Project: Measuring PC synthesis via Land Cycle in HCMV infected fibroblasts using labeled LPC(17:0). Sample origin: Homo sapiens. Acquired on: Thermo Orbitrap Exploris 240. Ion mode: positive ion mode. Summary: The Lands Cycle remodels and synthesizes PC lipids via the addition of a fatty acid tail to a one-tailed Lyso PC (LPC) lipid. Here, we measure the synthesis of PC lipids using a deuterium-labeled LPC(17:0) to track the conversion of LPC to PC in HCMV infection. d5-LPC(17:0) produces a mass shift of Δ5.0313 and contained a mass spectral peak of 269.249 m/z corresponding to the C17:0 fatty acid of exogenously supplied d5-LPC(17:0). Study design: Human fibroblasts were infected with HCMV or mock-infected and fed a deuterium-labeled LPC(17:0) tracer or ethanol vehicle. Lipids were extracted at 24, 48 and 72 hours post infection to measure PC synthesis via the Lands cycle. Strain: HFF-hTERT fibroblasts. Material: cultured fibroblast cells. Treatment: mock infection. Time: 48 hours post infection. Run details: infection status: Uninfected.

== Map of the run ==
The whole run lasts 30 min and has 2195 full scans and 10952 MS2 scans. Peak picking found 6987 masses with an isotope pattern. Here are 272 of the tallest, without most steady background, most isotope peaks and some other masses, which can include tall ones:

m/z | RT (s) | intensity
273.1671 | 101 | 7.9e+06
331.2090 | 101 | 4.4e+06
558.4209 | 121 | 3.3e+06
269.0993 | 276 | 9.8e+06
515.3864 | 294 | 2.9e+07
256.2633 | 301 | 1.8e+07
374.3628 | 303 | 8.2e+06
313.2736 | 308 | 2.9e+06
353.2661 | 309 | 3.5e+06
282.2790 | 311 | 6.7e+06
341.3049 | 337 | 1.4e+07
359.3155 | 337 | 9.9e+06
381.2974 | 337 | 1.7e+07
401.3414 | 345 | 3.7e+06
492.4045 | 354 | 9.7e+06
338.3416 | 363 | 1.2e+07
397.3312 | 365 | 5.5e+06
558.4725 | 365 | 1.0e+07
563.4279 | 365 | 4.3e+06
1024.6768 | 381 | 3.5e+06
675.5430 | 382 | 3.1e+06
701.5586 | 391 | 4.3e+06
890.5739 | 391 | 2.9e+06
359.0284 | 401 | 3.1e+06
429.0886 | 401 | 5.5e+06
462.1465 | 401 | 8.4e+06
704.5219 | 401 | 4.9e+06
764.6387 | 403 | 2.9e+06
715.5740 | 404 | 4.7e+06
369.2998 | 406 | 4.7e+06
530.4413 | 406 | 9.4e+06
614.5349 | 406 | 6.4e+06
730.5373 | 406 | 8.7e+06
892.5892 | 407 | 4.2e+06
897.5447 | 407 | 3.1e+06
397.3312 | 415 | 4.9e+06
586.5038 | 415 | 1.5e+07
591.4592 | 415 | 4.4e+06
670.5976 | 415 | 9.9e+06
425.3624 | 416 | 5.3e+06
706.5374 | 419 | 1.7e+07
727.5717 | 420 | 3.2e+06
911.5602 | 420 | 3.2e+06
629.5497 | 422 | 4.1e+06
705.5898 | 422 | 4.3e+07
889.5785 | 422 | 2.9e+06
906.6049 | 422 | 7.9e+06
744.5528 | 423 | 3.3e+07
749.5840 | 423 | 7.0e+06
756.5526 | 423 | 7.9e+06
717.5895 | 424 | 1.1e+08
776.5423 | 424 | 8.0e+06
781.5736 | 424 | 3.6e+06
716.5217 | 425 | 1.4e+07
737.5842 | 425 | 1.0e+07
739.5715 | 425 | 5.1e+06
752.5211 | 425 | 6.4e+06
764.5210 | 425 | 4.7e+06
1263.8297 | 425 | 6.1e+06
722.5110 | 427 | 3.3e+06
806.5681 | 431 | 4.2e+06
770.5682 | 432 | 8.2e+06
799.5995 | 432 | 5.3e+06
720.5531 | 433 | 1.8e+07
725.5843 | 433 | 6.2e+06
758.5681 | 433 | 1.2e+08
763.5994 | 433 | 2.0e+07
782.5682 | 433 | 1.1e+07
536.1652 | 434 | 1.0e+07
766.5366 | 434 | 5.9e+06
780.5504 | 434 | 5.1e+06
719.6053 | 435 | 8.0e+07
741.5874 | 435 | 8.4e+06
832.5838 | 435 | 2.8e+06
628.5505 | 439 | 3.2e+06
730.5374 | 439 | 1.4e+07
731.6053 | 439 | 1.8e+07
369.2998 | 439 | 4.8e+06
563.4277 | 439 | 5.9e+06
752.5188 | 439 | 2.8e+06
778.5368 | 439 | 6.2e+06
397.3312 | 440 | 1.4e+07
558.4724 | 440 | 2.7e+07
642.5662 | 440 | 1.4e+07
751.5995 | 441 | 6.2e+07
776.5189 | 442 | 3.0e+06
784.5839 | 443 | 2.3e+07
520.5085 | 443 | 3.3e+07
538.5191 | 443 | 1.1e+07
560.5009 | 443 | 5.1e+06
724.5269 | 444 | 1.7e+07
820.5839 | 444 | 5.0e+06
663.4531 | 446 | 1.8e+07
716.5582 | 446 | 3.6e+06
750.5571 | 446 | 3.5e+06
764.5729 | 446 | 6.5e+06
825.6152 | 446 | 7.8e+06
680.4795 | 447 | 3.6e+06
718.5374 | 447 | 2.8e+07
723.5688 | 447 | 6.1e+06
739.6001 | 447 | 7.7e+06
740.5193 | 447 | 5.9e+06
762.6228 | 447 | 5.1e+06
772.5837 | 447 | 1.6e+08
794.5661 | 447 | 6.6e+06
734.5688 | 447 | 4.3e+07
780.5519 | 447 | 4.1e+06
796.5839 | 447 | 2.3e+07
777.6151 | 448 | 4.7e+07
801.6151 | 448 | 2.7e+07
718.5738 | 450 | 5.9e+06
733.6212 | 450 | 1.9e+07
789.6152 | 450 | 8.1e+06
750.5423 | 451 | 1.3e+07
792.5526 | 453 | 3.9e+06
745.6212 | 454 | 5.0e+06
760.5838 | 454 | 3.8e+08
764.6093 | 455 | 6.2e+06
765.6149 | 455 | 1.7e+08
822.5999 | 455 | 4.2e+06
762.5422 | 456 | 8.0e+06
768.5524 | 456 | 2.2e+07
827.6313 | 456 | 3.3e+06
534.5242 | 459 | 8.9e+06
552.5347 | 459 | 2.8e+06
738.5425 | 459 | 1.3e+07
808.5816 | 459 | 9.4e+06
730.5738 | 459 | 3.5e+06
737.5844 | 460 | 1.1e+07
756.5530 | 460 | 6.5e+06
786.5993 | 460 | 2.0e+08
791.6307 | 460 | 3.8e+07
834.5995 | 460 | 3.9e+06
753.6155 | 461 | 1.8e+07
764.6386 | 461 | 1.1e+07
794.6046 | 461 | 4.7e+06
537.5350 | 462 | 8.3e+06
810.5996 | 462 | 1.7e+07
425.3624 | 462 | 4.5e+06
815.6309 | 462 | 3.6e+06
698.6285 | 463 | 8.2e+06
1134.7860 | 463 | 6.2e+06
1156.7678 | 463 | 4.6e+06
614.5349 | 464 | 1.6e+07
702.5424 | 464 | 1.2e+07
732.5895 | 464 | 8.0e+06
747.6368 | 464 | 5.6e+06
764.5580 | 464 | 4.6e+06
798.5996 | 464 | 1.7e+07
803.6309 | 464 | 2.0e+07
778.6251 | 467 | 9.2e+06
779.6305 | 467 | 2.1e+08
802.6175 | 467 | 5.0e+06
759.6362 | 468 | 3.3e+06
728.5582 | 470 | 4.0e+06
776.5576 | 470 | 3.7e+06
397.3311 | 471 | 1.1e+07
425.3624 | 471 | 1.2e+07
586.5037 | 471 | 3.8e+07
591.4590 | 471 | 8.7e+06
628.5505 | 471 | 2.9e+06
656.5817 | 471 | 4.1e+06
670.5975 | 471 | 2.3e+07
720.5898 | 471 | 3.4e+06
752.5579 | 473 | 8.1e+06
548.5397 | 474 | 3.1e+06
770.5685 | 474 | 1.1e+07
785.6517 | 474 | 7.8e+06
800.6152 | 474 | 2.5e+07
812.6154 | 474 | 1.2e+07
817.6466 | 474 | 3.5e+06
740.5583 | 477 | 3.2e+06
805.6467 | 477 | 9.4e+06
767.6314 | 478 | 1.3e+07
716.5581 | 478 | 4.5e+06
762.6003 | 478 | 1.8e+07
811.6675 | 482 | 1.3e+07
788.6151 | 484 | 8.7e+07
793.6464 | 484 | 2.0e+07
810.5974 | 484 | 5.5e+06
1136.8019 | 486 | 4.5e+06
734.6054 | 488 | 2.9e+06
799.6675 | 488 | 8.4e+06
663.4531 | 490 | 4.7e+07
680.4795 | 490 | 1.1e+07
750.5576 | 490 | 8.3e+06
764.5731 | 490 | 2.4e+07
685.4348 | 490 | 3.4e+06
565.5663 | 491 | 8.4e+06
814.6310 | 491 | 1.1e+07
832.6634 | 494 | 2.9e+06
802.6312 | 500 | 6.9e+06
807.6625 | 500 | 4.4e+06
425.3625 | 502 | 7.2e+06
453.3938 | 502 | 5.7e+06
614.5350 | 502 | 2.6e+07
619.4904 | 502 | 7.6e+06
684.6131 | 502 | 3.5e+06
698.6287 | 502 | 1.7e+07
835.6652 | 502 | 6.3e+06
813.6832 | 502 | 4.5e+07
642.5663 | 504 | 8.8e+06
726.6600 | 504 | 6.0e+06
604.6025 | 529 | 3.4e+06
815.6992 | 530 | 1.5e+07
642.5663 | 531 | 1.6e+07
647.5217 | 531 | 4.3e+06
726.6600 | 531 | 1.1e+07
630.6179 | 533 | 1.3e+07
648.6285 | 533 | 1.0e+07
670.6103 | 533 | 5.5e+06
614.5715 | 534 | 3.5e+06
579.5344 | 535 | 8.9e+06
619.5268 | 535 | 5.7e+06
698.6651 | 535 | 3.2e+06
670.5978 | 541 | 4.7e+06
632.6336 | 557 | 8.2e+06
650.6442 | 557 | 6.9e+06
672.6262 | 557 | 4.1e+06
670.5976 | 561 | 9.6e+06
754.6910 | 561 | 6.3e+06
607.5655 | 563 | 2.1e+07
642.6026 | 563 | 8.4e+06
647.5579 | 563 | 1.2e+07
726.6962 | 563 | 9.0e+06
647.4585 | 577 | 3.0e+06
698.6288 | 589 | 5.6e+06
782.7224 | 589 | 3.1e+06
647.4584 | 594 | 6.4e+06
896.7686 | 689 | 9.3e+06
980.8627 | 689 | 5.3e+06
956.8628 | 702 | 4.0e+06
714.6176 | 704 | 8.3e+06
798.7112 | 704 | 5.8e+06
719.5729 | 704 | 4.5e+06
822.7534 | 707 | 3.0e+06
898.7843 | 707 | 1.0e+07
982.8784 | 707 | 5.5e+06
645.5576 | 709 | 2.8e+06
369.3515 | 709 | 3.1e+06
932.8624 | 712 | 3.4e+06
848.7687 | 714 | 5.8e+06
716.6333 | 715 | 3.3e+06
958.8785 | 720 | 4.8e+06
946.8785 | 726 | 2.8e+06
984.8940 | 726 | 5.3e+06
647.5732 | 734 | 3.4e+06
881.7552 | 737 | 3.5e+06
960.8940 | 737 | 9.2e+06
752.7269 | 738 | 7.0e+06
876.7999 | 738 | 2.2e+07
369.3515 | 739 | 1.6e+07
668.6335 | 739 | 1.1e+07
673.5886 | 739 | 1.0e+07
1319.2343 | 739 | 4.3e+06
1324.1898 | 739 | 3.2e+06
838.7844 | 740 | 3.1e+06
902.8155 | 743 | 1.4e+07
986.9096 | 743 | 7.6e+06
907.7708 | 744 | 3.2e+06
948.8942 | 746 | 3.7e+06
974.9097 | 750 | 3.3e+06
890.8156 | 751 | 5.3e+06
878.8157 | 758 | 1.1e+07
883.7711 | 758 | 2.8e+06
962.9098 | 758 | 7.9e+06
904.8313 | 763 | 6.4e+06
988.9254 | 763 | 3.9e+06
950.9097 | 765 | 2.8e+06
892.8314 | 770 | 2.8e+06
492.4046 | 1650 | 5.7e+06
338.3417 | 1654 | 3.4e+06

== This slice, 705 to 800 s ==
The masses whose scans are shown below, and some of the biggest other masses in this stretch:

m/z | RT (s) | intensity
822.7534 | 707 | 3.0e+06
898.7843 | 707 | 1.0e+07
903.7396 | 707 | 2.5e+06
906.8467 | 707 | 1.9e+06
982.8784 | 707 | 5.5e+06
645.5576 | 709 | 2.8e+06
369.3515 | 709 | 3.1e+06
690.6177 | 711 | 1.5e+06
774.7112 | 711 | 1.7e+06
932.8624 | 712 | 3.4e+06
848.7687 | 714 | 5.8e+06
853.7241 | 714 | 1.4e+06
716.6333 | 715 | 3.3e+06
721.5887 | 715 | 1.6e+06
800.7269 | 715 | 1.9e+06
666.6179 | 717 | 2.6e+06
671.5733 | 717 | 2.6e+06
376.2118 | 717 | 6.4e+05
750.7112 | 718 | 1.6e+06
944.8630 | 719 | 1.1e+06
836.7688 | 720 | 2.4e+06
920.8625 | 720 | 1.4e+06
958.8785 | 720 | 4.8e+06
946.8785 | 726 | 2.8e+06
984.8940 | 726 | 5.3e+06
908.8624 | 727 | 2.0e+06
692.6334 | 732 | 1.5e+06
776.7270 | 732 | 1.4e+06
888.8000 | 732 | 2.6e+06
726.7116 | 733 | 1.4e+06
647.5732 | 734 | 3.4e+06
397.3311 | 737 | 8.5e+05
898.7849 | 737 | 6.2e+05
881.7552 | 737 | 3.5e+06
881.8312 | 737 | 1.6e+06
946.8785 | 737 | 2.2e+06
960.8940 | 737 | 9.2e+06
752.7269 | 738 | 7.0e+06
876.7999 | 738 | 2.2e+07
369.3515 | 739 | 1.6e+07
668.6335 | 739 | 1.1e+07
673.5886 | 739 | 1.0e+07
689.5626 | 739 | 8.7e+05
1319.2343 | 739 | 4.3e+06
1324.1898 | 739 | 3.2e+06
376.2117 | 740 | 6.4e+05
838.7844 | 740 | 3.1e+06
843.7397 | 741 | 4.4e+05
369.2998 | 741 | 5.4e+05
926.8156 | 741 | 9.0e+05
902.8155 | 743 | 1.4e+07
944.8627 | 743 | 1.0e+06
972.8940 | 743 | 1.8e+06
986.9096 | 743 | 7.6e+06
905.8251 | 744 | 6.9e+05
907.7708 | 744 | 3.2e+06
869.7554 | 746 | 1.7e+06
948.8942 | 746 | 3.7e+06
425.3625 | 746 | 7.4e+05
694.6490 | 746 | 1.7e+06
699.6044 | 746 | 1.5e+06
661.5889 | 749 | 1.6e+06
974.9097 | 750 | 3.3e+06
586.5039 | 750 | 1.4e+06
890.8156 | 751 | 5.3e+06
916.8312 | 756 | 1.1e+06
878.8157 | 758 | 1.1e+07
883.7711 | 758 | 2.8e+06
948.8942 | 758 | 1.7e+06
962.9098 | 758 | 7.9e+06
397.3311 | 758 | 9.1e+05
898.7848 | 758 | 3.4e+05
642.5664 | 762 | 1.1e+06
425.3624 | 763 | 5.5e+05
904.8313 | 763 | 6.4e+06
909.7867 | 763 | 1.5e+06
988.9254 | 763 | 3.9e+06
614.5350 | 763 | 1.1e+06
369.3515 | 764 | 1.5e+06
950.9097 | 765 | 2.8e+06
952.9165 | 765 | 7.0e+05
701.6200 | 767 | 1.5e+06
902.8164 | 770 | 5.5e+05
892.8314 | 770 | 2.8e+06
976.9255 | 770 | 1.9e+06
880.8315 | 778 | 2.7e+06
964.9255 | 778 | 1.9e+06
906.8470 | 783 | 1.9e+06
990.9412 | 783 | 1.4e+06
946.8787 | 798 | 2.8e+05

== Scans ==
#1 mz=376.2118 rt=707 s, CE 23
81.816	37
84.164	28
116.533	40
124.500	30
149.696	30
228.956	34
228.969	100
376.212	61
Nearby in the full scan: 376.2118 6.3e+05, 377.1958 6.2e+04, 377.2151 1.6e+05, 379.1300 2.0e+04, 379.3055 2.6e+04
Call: Ion formula probably C21H30NO5+. A better scan would help confirm this. Much of the strong signal is not assigned to this ion.

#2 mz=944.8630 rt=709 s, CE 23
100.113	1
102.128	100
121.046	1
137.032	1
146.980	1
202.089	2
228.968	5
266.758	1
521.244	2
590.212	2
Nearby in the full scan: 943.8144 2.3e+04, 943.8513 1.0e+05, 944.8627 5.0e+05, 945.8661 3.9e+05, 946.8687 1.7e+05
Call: Ion formula probably C60H114NO6+. Estimated probability 0.72.

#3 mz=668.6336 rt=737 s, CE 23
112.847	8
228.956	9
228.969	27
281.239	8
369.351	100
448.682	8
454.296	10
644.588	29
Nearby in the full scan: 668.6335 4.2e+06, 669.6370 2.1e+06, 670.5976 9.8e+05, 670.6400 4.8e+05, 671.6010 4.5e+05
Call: CE 18:1, C45H78O2, [M+NH4]+; cholesteryl ester by its class-specific fragments. The chain is known only by its carbons and double bonds.
Peaks: 369.351: C27H45+

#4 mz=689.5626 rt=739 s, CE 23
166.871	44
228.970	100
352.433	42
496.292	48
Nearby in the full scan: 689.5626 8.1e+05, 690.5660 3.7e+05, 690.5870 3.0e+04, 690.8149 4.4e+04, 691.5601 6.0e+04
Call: Comes out with scan 3, and the two masses fit one molecule, C45H78O2, as [M+NH4]+ there and [M+K]+ here. So this ion is probably C45H78KO2+.

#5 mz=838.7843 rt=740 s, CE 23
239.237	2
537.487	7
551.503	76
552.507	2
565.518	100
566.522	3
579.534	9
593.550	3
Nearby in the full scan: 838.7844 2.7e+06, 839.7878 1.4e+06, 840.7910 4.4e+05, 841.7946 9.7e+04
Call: [M+NH4]+ of TG 49:0, C52H100O6 (rule-based lipid annotation).
Peaks: 579.534: C37H71O4+ | 565.518: C36H69O4+ | 551.503: C35H67O4+ | 537.487: C34H65O4+

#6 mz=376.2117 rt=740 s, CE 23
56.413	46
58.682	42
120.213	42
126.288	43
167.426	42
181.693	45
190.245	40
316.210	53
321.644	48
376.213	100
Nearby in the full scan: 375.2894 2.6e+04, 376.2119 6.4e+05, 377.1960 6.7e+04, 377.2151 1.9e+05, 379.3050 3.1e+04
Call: Ion formula probably C21H30NO5+. A better scan would help confirm this. Much of the strong signal is not assigned to this ion.

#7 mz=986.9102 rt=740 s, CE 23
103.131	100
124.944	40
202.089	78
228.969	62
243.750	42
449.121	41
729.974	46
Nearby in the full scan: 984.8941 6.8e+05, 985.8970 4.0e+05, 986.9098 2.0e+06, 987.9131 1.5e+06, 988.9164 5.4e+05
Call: Ion formula probably C63H120NO6+. Much of the strong signal is not assigned to this ion.

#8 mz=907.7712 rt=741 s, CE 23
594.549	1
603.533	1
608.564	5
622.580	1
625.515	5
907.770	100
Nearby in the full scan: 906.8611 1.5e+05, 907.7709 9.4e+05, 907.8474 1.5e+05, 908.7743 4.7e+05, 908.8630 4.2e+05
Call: Ion formula probably C57H104NaO6+.
Peaks: 907.770: C57H104NaO6+ precursor | 625.515: C39H70NaO4+

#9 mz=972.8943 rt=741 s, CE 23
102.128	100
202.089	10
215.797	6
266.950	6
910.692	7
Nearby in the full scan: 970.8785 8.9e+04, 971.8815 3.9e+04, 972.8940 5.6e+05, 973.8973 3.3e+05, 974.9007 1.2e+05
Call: Ion formula C62H118NO6+; adduct and structure open. Estimated probability 0.93. Class: Glycerolipids.

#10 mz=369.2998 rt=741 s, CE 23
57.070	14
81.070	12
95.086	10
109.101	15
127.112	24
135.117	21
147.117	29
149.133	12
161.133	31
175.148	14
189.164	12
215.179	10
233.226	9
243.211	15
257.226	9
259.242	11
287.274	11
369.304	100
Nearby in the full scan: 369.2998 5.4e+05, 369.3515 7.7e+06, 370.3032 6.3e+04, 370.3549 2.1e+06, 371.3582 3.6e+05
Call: Ion formula C22H41O4+; adduct and structure open. Estimated probability 0.95.
Peaks: 369.304: C22H41O4+ precursor | 287.274: C21H35+ | 259.242: C19H31+ | 257.226: C19H29+ | 233.226: C17H29+ | 189.164: C14H21+ | 175.148: C13H19+ | 161.133: C12H17+ | 149.133: C11H17+ | 147.117: C11H15+ | 135.117: C10H15+ | 127.112: C8H15O+ | 109.101: C8H13+ | 95.086: C7H11+ | 81.070: C6H9+ | 57.070: C4H9+

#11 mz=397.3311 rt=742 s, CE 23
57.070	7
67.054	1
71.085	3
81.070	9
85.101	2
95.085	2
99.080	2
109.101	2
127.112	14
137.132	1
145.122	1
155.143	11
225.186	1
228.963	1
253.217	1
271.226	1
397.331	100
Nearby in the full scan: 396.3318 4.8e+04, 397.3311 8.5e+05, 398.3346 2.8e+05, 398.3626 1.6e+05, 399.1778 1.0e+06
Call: Ion formula C24H45O4+; adduct and structure open. May be an in-source fragment. Estimated probability 0.99.
Peaks: 397.331: C24H45O4+ precursor | 271.226: C16H31O3+ | 225.186: C14H25O2+ | 155.143: C10H19O+ | 145.122: C8H17O2+ | 137.132: C10H17+ | 127.112: C8H15O+ | 109.101: C8H13+ | 99.080: C6H11O+ | 95.085: C7H11+ | 85.101: C6H13+ | 81.070: C6H9+ | 71.085: C5H11+ | 67.054: C5H7+ | 57.070: C4H9+

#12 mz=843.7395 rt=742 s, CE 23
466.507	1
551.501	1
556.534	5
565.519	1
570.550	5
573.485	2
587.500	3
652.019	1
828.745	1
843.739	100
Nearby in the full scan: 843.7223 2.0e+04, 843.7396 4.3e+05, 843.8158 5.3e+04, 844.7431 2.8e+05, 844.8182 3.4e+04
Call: Appears at about the same time as scan 5, and the two masses fit one molecule, C52H100O6, as [M+NH4]+ there and [M+Na]+ here. The ion is then C52H100NaO6+.

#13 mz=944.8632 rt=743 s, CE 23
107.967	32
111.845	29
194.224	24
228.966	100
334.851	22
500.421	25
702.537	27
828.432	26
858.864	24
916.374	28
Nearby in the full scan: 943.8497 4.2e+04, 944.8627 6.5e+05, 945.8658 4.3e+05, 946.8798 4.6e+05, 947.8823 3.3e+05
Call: Ion formula probably C60H114NO6+. Much of the strong signal is not assigned to this ion.

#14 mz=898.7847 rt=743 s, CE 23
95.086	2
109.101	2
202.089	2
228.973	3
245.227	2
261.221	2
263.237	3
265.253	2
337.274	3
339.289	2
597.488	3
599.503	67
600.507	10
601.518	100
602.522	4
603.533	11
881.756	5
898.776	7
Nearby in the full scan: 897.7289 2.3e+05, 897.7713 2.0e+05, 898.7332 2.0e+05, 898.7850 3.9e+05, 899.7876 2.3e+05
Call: triacylglycerol; TG 54:5; C57H100O6; [M+NH4]+. Only the total of carbons and double bonds is known.
Peaks: 898.776: C57H104NO6+ precursor | 881.756: C57H101O6+ loss of NH3 | 603.533: C39H71O4+ | 601.518: C39H69O4+ | 599.503: C39H67O4+

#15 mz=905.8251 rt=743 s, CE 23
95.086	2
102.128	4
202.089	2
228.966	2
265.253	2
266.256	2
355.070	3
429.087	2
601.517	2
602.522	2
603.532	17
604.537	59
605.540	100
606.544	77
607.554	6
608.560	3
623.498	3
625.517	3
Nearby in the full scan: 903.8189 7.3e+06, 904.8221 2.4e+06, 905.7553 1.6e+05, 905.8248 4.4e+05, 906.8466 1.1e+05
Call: Ion formula probably C56H109N2O6+. Another ion of the same compound would help confirm this. Estimated probability 0.82.
Peaks: 606.544: C38H72NO4+ | 603.532: C34H71N2O6+

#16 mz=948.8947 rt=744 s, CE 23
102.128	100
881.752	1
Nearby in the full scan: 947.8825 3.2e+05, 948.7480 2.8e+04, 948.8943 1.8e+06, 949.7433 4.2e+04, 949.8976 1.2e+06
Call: Ion formula probably C60H118NO6+. A better scan would help confirm this. Estimated probability 0.78.

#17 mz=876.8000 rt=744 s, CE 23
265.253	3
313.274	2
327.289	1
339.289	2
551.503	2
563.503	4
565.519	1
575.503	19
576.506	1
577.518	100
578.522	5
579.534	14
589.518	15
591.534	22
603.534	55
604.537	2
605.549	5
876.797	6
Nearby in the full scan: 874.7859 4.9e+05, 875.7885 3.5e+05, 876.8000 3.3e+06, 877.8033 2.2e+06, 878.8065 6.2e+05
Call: [M+NH4]+ of TG 52:2, C55H102O6 (rule-based lipid annotation).
Peaks: 876.797: C55H106NO6+ precursor | 605.549: C39H73O4+ | 603.534: C39H71O4+ | 591.534: C38H71O4+ | 589.518: C38H69O4+ | 579.534: C37H71O4+ | 577.518: C37H69O4+ | 575.503: C37H67O4+ | 563.503: C36H67O4+

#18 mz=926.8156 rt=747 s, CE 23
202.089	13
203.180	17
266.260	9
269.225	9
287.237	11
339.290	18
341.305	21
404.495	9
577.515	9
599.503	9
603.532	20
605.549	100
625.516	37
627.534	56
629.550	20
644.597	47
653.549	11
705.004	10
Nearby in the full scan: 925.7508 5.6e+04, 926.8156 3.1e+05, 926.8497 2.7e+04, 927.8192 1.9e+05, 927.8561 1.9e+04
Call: Ion formula C59H108NO6+; adduct and structure open. Estimated probability 0.99.
Peaks: 653.549: C43H73O4+ | 644.597: C42H78NO3+ | 629.550: C41H73O4+ | 627.534: C41H71O4+ | 605.549: C39H73O4+ | 599.503: C39H67O4+ | 341.305: C21H41O3+ | 339.290: C21H39O3+ | 287.237: C20H31O+ | 203.180: C15H23+

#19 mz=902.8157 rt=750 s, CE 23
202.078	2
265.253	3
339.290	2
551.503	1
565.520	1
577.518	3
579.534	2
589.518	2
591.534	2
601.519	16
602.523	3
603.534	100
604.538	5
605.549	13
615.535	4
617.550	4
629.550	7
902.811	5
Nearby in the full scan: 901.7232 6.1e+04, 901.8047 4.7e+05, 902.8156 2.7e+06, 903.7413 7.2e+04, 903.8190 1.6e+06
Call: triacylglycerol; TG 54:3; C57H104O6; [M+NH4]+. Only the total of carbons and double bonds is known.
Peaks: 902.811: C57H108NO6+ precursor | 629.550: C41H73O4+ | 617.550: C40H73O4+ | 615.535: C40H71O4+ | 605.549: C39H73O4+ | 603.534: C39H71O4+ | 601.519: C39H69O4+

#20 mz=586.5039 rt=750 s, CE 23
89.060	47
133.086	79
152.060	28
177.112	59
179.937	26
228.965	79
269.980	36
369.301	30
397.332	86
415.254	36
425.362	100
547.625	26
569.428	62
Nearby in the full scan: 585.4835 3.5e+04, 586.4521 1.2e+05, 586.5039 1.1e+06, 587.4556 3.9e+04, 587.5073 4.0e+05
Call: Ion formula probably C34H68NO6+.
Peaks: 425.362: C26H49O4+ | 397.332: C24H45O4+ | 369.301: C22H41O4+

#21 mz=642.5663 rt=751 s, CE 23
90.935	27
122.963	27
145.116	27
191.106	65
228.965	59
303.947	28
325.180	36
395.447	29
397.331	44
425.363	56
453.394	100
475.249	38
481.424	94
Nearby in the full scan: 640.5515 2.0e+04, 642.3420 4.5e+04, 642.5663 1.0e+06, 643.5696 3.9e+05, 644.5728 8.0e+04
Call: Ion formula C38H76NO6+; adduct and structure open. Estimated probability 1.00. Class: Glycerolipids.
Peaks: 481.424: C30H57O4+ | 453.394: C28H53O4+ | 425.363: C26H49O4+ | 397.331: C24H45O4+ | 191.106: C12H15O2+

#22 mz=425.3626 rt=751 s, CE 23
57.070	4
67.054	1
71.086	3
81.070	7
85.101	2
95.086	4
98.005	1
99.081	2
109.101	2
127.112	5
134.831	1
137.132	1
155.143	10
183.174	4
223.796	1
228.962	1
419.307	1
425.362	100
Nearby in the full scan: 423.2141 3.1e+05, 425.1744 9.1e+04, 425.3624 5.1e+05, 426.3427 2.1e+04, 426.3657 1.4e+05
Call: Ion formula C26H49O4+; adduct and structure open. May be an in-source fragment. Estimated probability 1.00.
Peaks: 425.362: C26H49O4+ precursor | 183.174: C12H23O+ | 155.143: C10H19O+ | 137.132: C10H17+ | 127.112: C8H15O+ | 109.101: C8H13+ | 99.081: C6H11O+ | 95.086: C7H11+ | 85.101: C6H13+ | 81.070: C6H9+ | 71.086: C5H11+ | 67.054: C5H7+ | 57.070: C4H9+

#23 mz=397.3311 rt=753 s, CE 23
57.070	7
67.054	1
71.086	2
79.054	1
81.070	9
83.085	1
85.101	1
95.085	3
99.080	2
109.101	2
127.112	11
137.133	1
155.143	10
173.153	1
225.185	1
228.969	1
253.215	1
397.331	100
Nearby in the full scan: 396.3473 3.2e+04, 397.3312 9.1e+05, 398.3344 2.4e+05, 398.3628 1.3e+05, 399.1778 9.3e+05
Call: Ion formula C24H45O4+; adduct and structure open. May be an in-source fragment. Estimated probability 0.99.
Peaks: 397.331: C24H45O4+ precursor | 253.215: C16H29O2+ | 225.185: C14H25O2+ | 173.153: C10H21O2+ | 155.143: C10H19O+ | 137.133: C10H17+ | 127.112: C8H15O+ | 109.101: C8H13+ | 99.080: C6H11O+ | 95.085: C7H11+ | 85.101: C6H13+ | 83.085: C6H11+ | 81.070: C6H9+ | 79.054: C6H7+ | 71.086: C5H11+ | 67.054: C5H7+ | 57.070: C4H9+

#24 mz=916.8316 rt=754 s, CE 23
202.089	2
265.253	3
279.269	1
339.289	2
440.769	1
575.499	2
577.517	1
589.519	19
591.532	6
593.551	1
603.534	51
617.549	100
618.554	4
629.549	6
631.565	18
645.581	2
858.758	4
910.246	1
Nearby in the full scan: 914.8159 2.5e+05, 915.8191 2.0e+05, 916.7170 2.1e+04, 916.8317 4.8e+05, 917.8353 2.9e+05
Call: Ion formula probably C58H110NO6+.
Peaks: 631.565: C41H75O4+ | 629.549: C41H73O4+ | 617.549: C40H73O4+ | 603.534: C39H71O4+ | 589.519: C38H69O4+

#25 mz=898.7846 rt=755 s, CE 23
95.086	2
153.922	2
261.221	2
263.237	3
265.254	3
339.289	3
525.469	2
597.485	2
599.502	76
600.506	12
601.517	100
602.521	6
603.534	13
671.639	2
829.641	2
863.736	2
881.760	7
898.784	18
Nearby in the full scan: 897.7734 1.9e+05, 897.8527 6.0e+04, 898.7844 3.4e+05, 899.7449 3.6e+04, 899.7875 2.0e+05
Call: Ion C57H104NO6+, likely [M+NH4]+ of C57H100O6; structure open. Estimated probability 0.97.
Peaks: 898.784: C57H104NO6+ precursor | 881.760: C57H101O6+ loss of NH3 | 603.534: C39H71O4+ | 601.517: C39H69O4+ | 599.502: C39H67O4+

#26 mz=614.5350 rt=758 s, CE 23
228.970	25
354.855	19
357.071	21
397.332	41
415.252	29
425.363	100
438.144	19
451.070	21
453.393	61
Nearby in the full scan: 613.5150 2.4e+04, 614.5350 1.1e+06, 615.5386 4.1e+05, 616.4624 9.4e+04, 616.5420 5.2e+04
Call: Ion formula probably C36H72NO6+.
Peaks: 453.393: C28H53O4+ | 425.363: C26H49O4+ | 397.332: C24H45O4+

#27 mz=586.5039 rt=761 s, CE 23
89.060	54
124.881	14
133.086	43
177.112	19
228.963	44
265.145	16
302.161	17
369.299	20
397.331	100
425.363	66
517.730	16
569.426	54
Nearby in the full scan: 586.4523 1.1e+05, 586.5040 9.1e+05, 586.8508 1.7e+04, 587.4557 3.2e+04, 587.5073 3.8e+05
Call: Ion formula probably C34H68NO6+.
Peaks: 425.363: C26H49O4+ | 397.331: C24H45O4+ | 369.299: C22H41O4+

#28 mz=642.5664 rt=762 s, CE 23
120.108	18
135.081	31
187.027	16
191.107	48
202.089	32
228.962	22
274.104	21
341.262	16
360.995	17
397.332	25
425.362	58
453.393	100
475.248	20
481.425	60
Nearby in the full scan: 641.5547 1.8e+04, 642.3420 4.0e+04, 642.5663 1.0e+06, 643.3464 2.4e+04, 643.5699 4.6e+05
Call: Ion formula probably C38H76NO6+.
Peaks: 481.425: C30H57O4+ | 453.393: C28H53O4+ | 425.362: C26H49O4+ | 397.332: C24H45O4+ | 191.107: C12H15O2+ | 135.081: C9H11O+

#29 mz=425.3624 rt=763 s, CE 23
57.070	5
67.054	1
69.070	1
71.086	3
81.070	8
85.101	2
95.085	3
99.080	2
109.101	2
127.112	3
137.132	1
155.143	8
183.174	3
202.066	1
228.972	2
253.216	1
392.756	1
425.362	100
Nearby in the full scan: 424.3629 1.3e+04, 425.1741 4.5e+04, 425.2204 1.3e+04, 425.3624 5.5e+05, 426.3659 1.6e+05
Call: Ion formula C26H49O4+; adduct and structure open. May be an in-source fragment. Estimated probability 1.00.
Peaks: 425.362: C26H49O4+ precursor | 253.216: C16H29O2+ | 183.174: C12H23O+ | 155.143: C10H19O+ | 137.132: C10H17+ | 127.112: C8H15O+ | 109.101: C8H13+ | 99.080: C6H11O+ | 95.085: C7H11+ | 85.101: C6H13+ | 81.070: C6H9+ | 71.086: C5H11+ | 69.070: C5H9+ | 67.054: C5H7+ | 57.070: C4H9+

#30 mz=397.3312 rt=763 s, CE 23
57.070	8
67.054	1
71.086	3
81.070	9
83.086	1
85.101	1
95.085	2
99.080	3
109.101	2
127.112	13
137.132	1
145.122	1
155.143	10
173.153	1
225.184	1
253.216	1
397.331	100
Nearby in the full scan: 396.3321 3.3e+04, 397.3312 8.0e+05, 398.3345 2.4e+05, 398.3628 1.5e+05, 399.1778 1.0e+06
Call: Ion formula C24H45O4+; adduct and structure open. May be an in-source fragment. Estimated probability 0.99.
Peaks: 397.331: C24H45O4+ precursor | 253.216: C16H29O2+ | 225.184: C14H25O2+ | 173.153: C10H21O2+ | 155.143: C10H19O+ | 145.122: C8H17O2+ | 137.132: C10H17+ | 127.112: C8H15O+ | 109.101: C8H13+ | 99.080: C6H11O+ | 95.085: C7H11+ | 85.101: C6H13+ | 83.086: C6H11+ | 81.070: C6H9+ | 71.086: C5H11+ | 67.054: C5H7+ | 57.070: C4H9+

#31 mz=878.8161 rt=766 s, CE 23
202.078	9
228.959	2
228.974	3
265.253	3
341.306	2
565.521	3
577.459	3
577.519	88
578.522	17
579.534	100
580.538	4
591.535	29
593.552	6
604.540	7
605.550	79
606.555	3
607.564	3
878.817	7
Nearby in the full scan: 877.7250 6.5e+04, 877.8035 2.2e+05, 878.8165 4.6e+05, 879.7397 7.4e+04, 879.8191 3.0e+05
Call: [M+NH4]+ of TG 52:1, C55H104O6 (rule-based lipid annotation).
Peaks: 878.817: C55H108NO6+ precursor | 605.550: C39H73O4+ | 593.552: C38H73O4+ | 591.535: C38H71O4+ | 579.534: C37H71O4+ | 577.519: C37H69O4+

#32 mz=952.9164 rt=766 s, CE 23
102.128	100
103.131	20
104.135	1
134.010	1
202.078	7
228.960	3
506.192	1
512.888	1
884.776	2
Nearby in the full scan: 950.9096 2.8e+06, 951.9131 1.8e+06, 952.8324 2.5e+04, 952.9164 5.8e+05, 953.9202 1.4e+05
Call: Ion formula probably C60H120NO6+. The selected precursor is its M+2 isotope peak. Estimated probability 0.83.

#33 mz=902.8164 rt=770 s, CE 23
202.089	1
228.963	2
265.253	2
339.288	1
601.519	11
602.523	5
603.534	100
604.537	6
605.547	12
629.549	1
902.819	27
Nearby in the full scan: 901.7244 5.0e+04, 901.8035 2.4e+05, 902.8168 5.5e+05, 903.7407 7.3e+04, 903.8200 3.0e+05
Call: Lipid: TG 54:3 (C57H104O6, [M+NH4]+). Only the total of carbons and double bonds is known.
Peaks: 902.819: C57H108NO6+ precursor | 603.534: C39H71O4+ | 601.519: C39H69O4+

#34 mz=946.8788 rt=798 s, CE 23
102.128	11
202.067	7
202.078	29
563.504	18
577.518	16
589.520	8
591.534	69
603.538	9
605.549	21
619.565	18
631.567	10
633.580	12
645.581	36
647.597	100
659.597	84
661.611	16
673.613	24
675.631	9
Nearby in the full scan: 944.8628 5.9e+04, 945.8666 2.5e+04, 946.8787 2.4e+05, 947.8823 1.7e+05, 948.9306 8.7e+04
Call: Ion formula C60H116NO6+; adduct and structure open. Estimated probability 1.00.
Peaks: 673.613: C44H81O4+ | 661.611: C43H81O4+ | 659.597: C43H79O4+ | 647.597: C42H79O4+ | 645.581: C42H77O4+ | 633.580: C41H77O4+ | 631.567: C41H75O4+ | 619.565: C40H75O4+ | 605.549: C39H73O4+ | 591.534: C38H71O4+ | 589.520: C38H69O4+ | 577.518: C37H69O4+ | 563.504: C36H67O4+

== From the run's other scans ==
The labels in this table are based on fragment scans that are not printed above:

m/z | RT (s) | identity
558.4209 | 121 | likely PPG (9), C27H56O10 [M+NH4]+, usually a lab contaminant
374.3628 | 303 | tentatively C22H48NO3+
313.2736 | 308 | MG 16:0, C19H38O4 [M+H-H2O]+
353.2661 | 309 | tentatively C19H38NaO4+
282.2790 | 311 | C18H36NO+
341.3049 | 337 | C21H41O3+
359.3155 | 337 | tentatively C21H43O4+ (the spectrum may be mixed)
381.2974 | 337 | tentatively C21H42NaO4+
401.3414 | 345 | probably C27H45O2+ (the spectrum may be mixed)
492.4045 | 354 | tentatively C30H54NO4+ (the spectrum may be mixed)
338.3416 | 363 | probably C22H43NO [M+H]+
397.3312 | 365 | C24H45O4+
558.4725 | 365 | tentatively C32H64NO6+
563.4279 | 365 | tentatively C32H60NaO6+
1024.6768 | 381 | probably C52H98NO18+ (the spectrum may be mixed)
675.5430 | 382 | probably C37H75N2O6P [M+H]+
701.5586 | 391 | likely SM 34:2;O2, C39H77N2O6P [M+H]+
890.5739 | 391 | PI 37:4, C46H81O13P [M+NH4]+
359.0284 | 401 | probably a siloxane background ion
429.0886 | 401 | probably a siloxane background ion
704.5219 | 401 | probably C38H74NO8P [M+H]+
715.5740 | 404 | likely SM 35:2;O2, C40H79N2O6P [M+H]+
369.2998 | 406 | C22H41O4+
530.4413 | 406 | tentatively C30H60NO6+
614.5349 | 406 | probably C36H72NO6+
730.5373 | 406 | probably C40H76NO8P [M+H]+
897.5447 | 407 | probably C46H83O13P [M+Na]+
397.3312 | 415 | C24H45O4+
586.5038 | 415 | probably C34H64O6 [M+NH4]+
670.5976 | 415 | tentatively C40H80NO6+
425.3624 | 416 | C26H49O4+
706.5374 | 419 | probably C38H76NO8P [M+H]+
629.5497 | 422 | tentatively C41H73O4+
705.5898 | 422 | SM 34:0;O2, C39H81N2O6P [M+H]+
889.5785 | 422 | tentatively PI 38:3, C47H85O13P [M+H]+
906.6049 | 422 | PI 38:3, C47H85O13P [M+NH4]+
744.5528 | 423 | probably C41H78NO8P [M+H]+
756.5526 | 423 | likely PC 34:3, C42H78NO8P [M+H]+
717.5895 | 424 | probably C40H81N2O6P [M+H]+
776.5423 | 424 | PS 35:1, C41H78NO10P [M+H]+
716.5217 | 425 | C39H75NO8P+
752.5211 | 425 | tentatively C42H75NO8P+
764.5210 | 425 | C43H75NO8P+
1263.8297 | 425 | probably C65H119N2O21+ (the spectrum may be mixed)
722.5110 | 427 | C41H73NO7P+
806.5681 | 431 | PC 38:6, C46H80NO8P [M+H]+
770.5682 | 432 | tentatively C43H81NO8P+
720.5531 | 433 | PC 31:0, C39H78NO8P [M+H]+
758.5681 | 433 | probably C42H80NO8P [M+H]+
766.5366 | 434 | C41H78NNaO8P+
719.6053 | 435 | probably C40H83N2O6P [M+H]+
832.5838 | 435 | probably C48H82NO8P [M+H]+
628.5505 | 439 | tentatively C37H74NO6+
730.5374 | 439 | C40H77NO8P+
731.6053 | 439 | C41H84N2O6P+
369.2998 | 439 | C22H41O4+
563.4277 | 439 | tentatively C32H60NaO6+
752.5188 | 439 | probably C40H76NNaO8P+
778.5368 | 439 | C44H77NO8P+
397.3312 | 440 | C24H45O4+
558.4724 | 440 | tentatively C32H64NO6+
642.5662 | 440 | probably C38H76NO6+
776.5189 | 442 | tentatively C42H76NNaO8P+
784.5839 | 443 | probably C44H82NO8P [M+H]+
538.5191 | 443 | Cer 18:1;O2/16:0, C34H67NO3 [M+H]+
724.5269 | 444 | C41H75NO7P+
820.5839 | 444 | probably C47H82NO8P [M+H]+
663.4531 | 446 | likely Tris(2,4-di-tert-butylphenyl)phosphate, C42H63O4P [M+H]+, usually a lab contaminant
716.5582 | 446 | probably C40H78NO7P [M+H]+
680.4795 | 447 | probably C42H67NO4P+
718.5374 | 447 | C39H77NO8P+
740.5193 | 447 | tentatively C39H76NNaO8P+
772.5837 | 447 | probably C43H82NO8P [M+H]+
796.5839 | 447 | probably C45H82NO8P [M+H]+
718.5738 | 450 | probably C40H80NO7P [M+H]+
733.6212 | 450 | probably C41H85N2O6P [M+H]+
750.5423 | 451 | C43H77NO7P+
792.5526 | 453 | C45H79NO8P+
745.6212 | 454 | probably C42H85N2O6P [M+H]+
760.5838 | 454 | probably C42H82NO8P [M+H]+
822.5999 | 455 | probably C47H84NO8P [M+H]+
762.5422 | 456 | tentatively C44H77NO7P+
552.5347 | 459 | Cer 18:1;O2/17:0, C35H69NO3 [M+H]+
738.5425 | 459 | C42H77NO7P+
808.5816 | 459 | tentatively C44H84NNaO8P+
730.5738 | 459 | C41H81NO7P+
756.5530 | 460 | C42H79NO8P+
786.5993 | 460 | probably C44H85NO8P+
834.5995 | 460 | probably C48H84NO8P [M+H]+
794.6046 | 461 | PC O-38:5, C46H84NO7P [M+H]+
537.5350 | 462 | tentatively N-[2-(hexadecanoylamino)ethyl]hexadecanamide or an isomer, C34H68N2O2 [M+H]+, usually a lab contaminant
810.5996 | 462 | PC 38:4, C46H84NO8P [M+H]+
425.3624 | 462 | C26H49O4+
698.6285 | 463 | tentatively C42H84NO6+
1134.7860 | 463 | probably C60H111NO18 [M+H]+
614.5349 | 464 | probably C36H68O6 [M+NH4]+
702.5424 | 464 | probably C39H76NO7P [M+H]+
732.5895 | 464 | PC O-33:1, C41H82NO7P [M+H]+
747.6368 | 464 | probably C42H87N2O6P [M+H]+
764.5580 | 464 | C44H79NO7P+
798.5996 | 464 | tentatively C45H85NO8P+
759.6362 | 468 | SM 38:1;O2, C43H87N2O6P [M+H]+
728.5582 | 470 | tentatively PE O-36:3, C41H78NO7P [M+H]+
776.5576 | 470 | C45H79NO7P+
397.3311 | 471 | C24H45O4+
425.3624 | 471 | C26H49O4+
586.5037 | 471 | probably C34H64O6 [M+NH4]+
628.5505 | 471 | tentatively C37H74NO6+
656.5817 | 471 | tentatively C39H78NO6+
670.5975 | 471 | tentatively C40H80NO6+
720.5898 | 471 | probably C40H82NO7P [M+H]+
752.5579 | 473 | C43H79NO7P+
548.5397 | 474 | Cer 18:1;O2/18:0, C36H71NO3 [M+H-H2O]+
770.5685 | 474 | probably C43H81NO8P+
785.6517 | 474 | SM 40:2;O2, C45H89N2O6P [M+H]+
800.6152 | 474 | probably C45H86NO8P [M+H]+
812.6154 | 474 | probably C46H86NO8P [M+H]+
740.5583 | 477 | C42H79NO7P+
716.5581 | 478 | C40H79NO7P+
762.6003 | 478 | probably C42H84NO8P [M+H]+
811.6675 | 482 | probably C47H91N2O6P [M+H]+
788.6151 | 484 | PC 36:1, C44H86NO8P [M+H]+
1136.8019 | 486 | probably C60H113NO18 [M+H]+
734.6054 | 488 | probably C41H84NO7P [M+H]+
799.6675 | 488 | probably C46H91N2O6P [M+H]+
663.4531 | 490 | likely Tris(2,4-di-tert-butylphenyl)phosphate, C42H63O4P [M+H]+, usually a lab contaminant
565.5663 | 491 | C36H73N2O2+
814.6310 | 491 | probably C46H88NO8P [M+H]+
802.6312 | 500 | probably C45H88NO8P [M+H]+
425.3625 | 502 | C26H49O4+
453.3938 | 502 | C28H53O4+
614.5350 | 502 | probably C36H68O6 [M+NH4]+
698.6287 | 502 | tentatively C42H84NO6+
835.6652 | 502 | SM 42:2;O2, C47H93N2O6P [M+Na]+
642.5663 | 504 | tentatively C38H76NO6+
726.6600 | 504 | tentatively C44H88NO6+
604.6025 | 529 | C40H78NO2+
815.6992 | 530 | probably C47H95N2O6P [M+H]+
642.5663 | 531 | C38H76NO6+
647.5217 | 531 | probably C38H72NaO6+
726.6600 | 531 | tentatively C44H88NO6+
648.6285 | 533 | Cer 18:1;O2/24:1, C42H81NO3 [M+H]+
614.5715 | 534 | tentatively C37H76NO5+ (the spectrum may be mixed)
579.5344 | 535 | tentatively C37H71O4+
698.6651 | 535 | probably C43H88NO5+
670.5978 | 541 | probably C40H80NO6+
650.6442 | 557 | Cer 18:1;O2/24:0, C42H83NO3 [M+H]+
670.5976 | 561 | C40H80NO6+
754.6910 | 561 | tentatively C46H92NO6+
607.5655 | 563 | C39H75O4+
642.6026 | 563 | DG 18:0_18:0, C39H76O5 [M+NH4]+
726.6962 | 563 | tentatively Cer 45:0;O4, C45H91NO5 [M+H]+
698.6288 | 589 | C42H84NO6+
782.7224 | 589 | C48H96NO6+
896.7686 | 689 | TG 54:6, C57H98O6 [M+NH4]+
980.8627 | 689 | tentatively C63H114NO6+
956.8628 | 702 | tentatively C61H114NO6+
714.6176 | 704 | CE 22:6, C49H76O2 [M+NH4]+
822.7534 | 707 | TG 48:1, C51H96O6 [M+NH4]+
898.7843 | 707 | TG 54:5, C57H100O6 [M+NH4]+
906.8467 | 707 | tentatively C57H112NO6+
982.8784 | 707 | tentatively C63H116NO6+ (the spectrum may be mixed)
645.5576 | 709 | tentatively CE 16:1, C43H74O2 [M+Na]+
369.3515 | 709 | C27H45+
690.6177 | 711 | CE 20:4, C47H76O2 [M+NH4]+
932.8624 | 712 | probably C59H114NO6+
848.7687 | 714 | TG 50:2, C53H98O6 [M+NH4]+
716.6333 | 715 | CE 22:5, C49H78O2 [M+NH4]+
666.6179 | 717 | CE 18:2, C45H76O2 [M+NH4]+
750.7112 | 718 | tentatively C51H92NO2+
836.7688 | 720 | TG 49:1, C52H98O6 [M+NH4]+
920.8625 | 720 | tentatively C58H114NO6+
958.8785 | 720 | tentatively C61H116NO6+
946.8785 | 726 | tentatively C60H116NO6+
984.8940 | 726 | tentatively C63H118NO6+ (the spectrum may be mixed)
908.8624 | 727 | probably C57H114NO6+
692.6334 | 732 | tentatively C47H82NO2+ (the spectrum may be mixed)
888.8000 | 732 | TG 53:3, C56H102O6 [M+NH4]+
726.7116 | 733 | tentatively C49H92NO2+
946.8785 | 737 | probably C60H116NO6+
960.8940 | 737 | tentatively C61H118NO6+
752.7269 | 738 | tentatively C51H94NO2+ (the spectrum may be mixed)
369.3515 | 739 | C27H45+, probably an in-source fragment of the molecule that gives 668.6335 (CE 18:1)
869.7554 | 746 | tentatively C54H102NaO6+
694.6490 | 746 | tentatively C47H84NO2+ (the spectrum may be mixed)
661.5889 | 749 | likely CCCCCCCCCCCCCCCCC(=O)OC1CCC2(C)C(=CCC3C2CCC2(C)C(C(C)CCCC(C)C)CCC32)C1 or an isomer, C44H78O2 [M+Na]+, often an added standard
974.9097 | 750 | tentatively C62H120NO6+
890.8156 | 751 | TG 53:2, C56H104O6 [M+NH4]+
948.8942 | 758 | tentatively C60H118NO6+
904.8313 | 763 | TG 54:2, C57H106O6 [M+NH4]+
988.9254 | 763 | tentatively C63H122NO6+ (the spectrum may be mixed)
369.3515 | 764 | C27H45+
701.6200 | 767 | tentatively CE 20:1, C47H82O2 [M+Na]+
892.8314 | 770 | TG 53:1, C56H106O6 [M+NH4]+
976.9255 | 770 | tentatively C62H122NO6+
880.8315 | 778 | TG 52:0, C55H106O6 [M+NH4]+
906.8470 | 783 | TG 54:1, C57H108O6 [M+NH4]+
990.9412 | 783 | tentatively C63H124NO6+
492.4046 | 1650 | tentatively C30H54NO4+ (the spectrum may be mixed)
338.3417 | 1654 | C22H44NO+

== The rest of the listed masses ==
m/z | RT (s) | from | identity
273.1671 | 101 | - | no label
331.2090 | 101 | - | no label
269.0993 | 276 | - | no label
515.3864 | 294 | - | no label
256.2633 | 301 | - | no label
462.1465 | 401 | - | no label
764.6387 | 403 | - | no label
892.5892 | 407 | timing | probably [M+NH4]+ of the molecule that gives 897.5447 (C46H83O13P)
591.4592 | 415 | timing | probably [M+Na]+ of the molecule that gives 586.5038 (C34H64O6)
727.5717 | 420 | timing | probably [M+Na]+ of the molecule that gives 705.5898 (SM 34:0;O2)
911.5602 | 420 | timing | probably [M+Na]+ of the molecule that gives 906.6049 (PI 38:3)
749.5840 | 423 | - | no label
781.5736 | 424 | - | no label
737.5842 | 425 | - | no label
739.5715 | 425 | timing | probably [M+Na]+ of the molecule that gives 717.5895 (C40H81N2O6P)
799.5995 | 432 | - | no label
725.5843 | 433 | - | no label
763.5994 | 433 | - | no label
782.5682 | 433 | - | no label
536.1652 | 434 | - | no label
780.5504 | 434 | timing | probably [M+Na]+ of the molecule that gives 758.5681 (C42H80NO8P)
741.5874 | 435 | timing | probably [M+Na]+ of the molecule that gives 719.6053 (C40H83N2O6P)
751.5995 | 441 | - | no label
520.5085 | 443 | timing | probably [M+H-H2O]+ of the molecule that gives 538.5191 (Cer 18:1;O2/16:0)
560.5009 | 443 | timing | probably [M+Na]+ of the molecule that gives 538.5191 (Cer 18:1;O2/16:0)
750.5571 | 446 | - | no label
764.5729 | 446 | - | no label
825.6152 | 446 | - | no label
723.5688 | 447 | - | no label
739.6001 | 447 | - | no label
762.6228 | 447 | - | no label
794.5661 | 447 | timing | probably [M+Na]+ of the molecule that gives 772.5837 (C43H82NO8P)
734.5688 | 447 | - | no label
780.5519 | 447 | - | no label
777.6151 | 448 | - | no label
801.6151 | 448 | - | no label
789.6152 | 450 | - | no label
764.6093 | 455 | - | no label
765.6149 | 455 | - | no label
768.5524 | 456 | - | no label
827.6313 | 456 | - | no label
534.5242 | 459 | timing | probably [M+H-H2O]+ of the molecule that gives 552.5347 (Cer 18:1;O2/17:0)
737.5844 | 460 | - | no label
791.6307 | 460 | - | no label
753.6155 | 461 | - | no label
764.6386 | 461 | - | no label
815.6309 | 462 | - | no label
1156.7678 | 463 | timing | probably [M+Na]+ of the molecule that gives 1134.7860 (C60H111NO18)
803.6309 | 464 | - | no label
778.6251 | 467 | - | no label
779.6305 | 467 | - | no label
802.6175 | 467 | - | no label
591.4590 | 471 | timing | probably [M+Na]+ of the molecule that gives 586.5037 (C34H64O6)
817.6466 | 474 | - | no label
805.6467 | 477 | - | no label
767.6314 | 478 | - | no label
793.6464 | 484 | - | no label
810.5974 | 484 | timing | probably [M+Na]+ of the molecule that gives 788.6151 (PC 36:1)
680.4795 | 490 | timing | probably [M+NH4]+ of the molecule that gives 663.4531 (likely Tris(2,4-di-tert-butylphenyl)phosphate), usually a lab contaminant
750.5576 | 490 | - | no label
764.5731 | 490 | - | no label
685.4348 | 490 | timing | probably [M+Na]+ of the molecule that gives 663.4531 (likely Tris(2,4-di-tert-butylphenyl)phosphate), usually a lab contaminant
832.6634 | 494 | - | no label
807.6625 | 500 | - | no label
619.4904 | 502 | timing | probably [M+Na]+ of the molecule that gives 614.5350 (C36H68O6)
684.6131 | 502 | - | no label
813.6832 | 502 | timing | probably [M+H]+ of the molecule that gives 835.6652 (SM 42:2;O2)
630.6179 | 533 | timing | probably [M+H-H2O]+ of the molecule that gives 648.6285 (Cer 18:1;O2/24:1)
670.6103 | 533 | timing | probably [M+Na]+ of the molecule that gives 648.6285 (Cer 18:1;O2/24:1)
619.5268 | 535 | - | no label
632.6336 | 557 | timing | probably [M+H-H2O]+ of the molecule that gives 650.6442 (Cer 18:1;O2/24:0)
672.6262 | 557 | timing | probably [M+Na]+ of the molecule that gives 650.6442 (Cer 18:1;O2/24:0)
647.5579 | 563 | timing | probably [M+Na]+ of the molecule that gives 642.6026 (DG 18:0_18:0)
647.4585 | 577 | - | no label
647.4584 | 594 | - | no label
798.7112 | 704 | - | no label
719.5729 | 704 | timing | probably [M+Na]+ of the molecule that gives 714.6176 (CE 22:6)
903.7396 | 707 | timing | probably [M+Na]+ of the molecule that gives 898.7843 (TG 54:5)
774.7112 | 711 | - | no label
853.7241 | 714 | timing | probably [M+Na]+ of the molecule that gives 848.7687 (TG 50:2)
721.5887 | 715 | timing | probably [M+Na]+ of the molecule that gives 716.6333 (CE 22:5)
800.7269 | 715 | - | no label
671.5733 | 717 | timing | probably [M+Na]+ of the molecule that gives 666.6179 (CE 18:2)
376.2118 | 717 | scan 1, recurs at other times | tentatively C21H30NO5+ (the spectrum may be mixed) (perhaps background, or a peak's tail)
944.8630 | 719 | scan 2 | tentatively C60H114NO6+
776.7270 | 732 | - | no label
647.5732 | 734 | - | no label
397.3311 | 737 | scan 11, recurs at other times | C24H45O4+ (perhaps background, or a peak's tail)
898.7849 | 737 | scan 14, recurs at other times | TG 54:5, C57H100O6 [M+NH4]+ (perhaps background, or a peak's tail)
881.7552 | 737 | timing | probably [M+Na]+ of the molecule that gives 876.7999 (TG 52:2)
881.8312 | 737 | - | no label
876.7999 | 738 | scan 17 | TG 52:2, C55H102O6 [M+NH4]+
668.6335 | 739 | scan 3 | CE 18:1, C45H78O2 [M+NH4]+
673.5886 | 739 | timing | probably [M+Na]+ of the molecule that gives 668.6335 (CE 18:1)
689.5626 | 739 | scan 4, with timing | probably [M+K]+ of the molecule that gives 668.6335 (CE 18:1)
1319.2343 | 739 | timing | probably [2M+NH4]+ of the molecule that gives 668.6335 (CE 18:1)
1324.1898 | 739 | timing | probably [2M+Na]+ of the molecule that gives 668.6335 (CE 18:1)
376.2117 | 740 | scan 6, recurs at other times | tentatively C21H30NO5+ (the spectrum may be mixed) (perhaps background, or a peak's tail)
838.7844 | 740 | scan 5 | TG 49:0, C52H100O6 [M+NH4]+
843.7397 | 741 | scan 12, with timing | probably [M+Na]+ of the molecule that gives 838.7844 (TG 49:0)
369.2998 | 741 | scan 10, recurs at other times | C22H41O4+ (perhaps background, or a peak's tail)
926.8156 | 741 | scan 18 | C59H108NO6+
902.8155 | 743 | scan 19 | TG 54:3, C57H104O6 [M+NH4]+
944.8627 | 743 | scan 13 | tentatively C60H114NO6+ (the spectrum may be mixed)
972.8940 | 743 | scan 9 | C62H118NO6+
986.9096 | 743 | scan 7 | tentatively C63H120NO6+ (the spectrum may be mixed)
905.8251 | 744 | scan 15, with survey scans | probably an isotope peak of 902.8155, and not the ion that its scan alone suggests
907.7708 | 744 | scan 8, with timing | probably [M+Na]+ of the molecule that gives 902.8155 (TG 54:3)
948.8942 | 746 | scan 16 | tentatively C60H118NO6+
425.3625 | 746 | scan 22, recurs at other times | C26H49O4+ (perhaps background, or a peak's tail)
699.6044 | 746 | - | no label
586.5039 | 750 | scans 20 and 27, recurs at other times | tentatively C34H68NO6+ (perhaps background, or a peak's tail)
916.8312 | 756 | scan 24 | tentatively C58H110NO6+
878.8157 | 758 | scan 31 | TG 52:1, C55H104O6 [M+NH4]+
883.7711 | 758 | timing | probably [M+Na]+ of the molecule that gives 878.8157 (TG 52:1)
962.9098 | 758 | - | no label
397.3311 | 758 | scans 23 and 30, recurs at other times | C24H45O4+ (perhaps background, or a peak's tail)
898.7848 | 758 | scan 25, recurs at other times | probably C57H100O6 [M+NH4]+ (perhaps background, or a peak's tail)
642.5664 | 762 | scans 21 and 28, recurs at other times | C38H76NO6+ (perhaps background, or a peak's tail)
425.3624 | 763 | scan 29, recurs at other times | C26H49O4+ (perhaps background, or a peak's tail)
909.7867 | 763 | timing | probably [M+Na]+ of the molecule that gives 904.8313 (TG 54:2)
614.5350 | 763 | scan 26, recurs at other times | tentatively C36H72NO6+ (perhaps background, or a peak's tail)
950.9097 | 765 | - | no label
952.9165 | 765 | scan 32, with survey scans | probably an isotope peak of 950.9097
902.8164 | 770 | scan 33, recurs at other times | TG 54:3, C57H104O6 [M+NH4]+ (perhaps background, or a peak's tail)
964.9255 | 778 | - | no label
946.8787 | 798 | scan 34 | C60H116NO6+

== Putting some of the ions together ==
- At 407 s, 2 masses probably come from one molecule, C46H83O13P: 897.5447 [M+Na]+ and 892.5892 [M+NH4]+.
- At 415 s, 2 masses probably come from one molecule, C34H64O6: 586.5038 [M+NH4]+ and 591.4592 [M+Na]+.
- At 422 s, 2 masses probably come from one molecule, SM 34:0;O2 (C39H81N2O6P): 705.5898 [M+H]+ and 727.5717 [M+Na]+.
- At 422 s, 2 masses probably come from one molecule, PI 38:3 (C47H85O13P): 906.6049 [M+NH4]+ and 911.5602 [M+Na]+.
- At 424 s, 2 masses probably come from one molecule, C40H81N2O6P: 717.5895 [M+H]+ and 739.5715 [M+Na]+.
- At 433 s, 2 masses probably come from one molecule, C42H80NO8P: 758.5681 [M+H]+ and 780.5504 [M+Na]+.
- At 435 s, 2 masses probably come from one molecule, C40H83N2O6P: 719.6053 [M+H]+ and 741.5874 [M+Na]+.
- At 443 s, 3 masses probably come from one molecule, Cer 18:1;O2/16:0 (C34H67NO3): 538.5191 [M+H]+, 560.5009 [M+Na]+ and 520.5085 [M+H-H2O]+.
- At 447 s, 2 masses probably come from one molecule, C43H82NO8P: 772.5837 [M+H]+ and 794.5661 [M+Na]+.
- At 459 s, 2 masses probably come from one molecule, Cer 18:1;O2/17:0 (C35H69NO3): 552.5347 [M+H]+ and 534.5242 [M+H-H2O]+.
- At 463 s, 2 masses probably come from one molecule, C60H111NO18: 1134.7860 [M+H]+ and 1156.7678 [M+Na]+.
- At 471 s, 2 masses probably come from one molecule, C34H64O6: 586.5037 [M+NH4]+ and 591.4590 [M+Na]+.
- At 484 s, 2 masses probably come from one molecule, PC 36:1 (C44H86NO8P): 788.6151 [M+H]+ and 810.5974 [M+Na]+.
- At 490 s, 3 masses probably come from one molecule, likely Tris(2,4-di-tert-butylphenyl)phosphate (C42H63O4P), usually a lab contaminant: 663.4531 [M+H]+, 685.4348 [M+Na]+ and 680.4795 [M+NH4]+.
- At 502 s, 2 masses probably come from one molecule, SM 42:2;O2 (C47H93N2O6P): 835.6652 [M+Na]+ and 813.6832 [M+H]+.
- At 502 s, 2 masses probably come from one molecule, C36H68O6: 614.5350 [M+NH4]+ and 619.4904 [M+Na]+.
- At 533 s, 3 masses probably come from one molecule, Cer 18:1;O2/24:1 (C42H81NO3): 648.6285 [M+H]+, 670.6103 [M+Na]+ and 630.6179 [M+H-H2O]+.
- At 557 s, 3 masses probably come from one molecule, Cer 18:1;O2/24:0 (C42H83NO3): 650.6442 [M+H]+, 672.6262 [M+Na]+ and 632.6336 [M+H-H2O]+.
- At 563 s, 2 masses probably come from one molecule, DG 18:0_18:0 (C39H76O5): 642.6026 [M+NH4]+ and 647.5579 [M+Na]+.
- At 704 s, 2 masses probably come from one molecule, CE 22:6 (C49H76O2): 714.6176 [M+NH4]+ and 719.5729 [M+Na]+.
- At 707 s, 2 masses probably come from one molecule, TG 54:5 (C57H100O6): 898.7843 [M+NH4]+ and 903.7396 [M+Na]+.
- At 714 s, 2 masses probably come from one molecule, TG 50:2 (C53H98O6): 848.7687 [M+NH4]+ and 853.7241 [M+Na]+.
- At 715 s, 2 masses probably come from one molecule, CE 22:5 (C49H78O2): 716.6333 [M+NH4]+ and 721.5887 [M+Na]+.
- At 717 s, 2 masses probably come from one molecule, CE 18:2 (C45H76O2): 666.6179 [M+NH4]+ and 671.5733 [M+Na]+.
- At 738 s, 2 masses probably come from one molecule, TG 52:2 (C55H102O6): 876.7999 [M+NH4]+ and 881.7552 [M+Na]+.
- At 739 s, 6 masses probably come from one molecule, CE 18:1 (C45H78O2): 668.6335 [M+NH4]+, 673.5886 [M+Na]+, 689.5626 [M+K]+, 1324.1898 [2M+Na]+, 1319.2343 [2M+NH4]+ and 369.3515 fragment.
- At 740 s, 2 masses probably come from one molecule, TG 49:0 (C52H100O6): 838.7844 [M+NH4]+ and 843.7397 [M+Na]+.
- At 743 s, 2 masses probably come from one molecule, TG 54:3 (C57H104O6): 902.8155 [M+NH4]+ and 907.7708 [M+Na]+.
- At 758 s, 2 masses probably come from one molecule, TG 52:1 (C55H104O6): 878.8157 [M+NH4]+ and 883.7711 [M+Na]+.
- At 763 s, 2 masses probably come from one molecule, TG 54:2 (C57H106O6): 904.8313 [M+NH4]+ and 909.7867 [M+Na]+.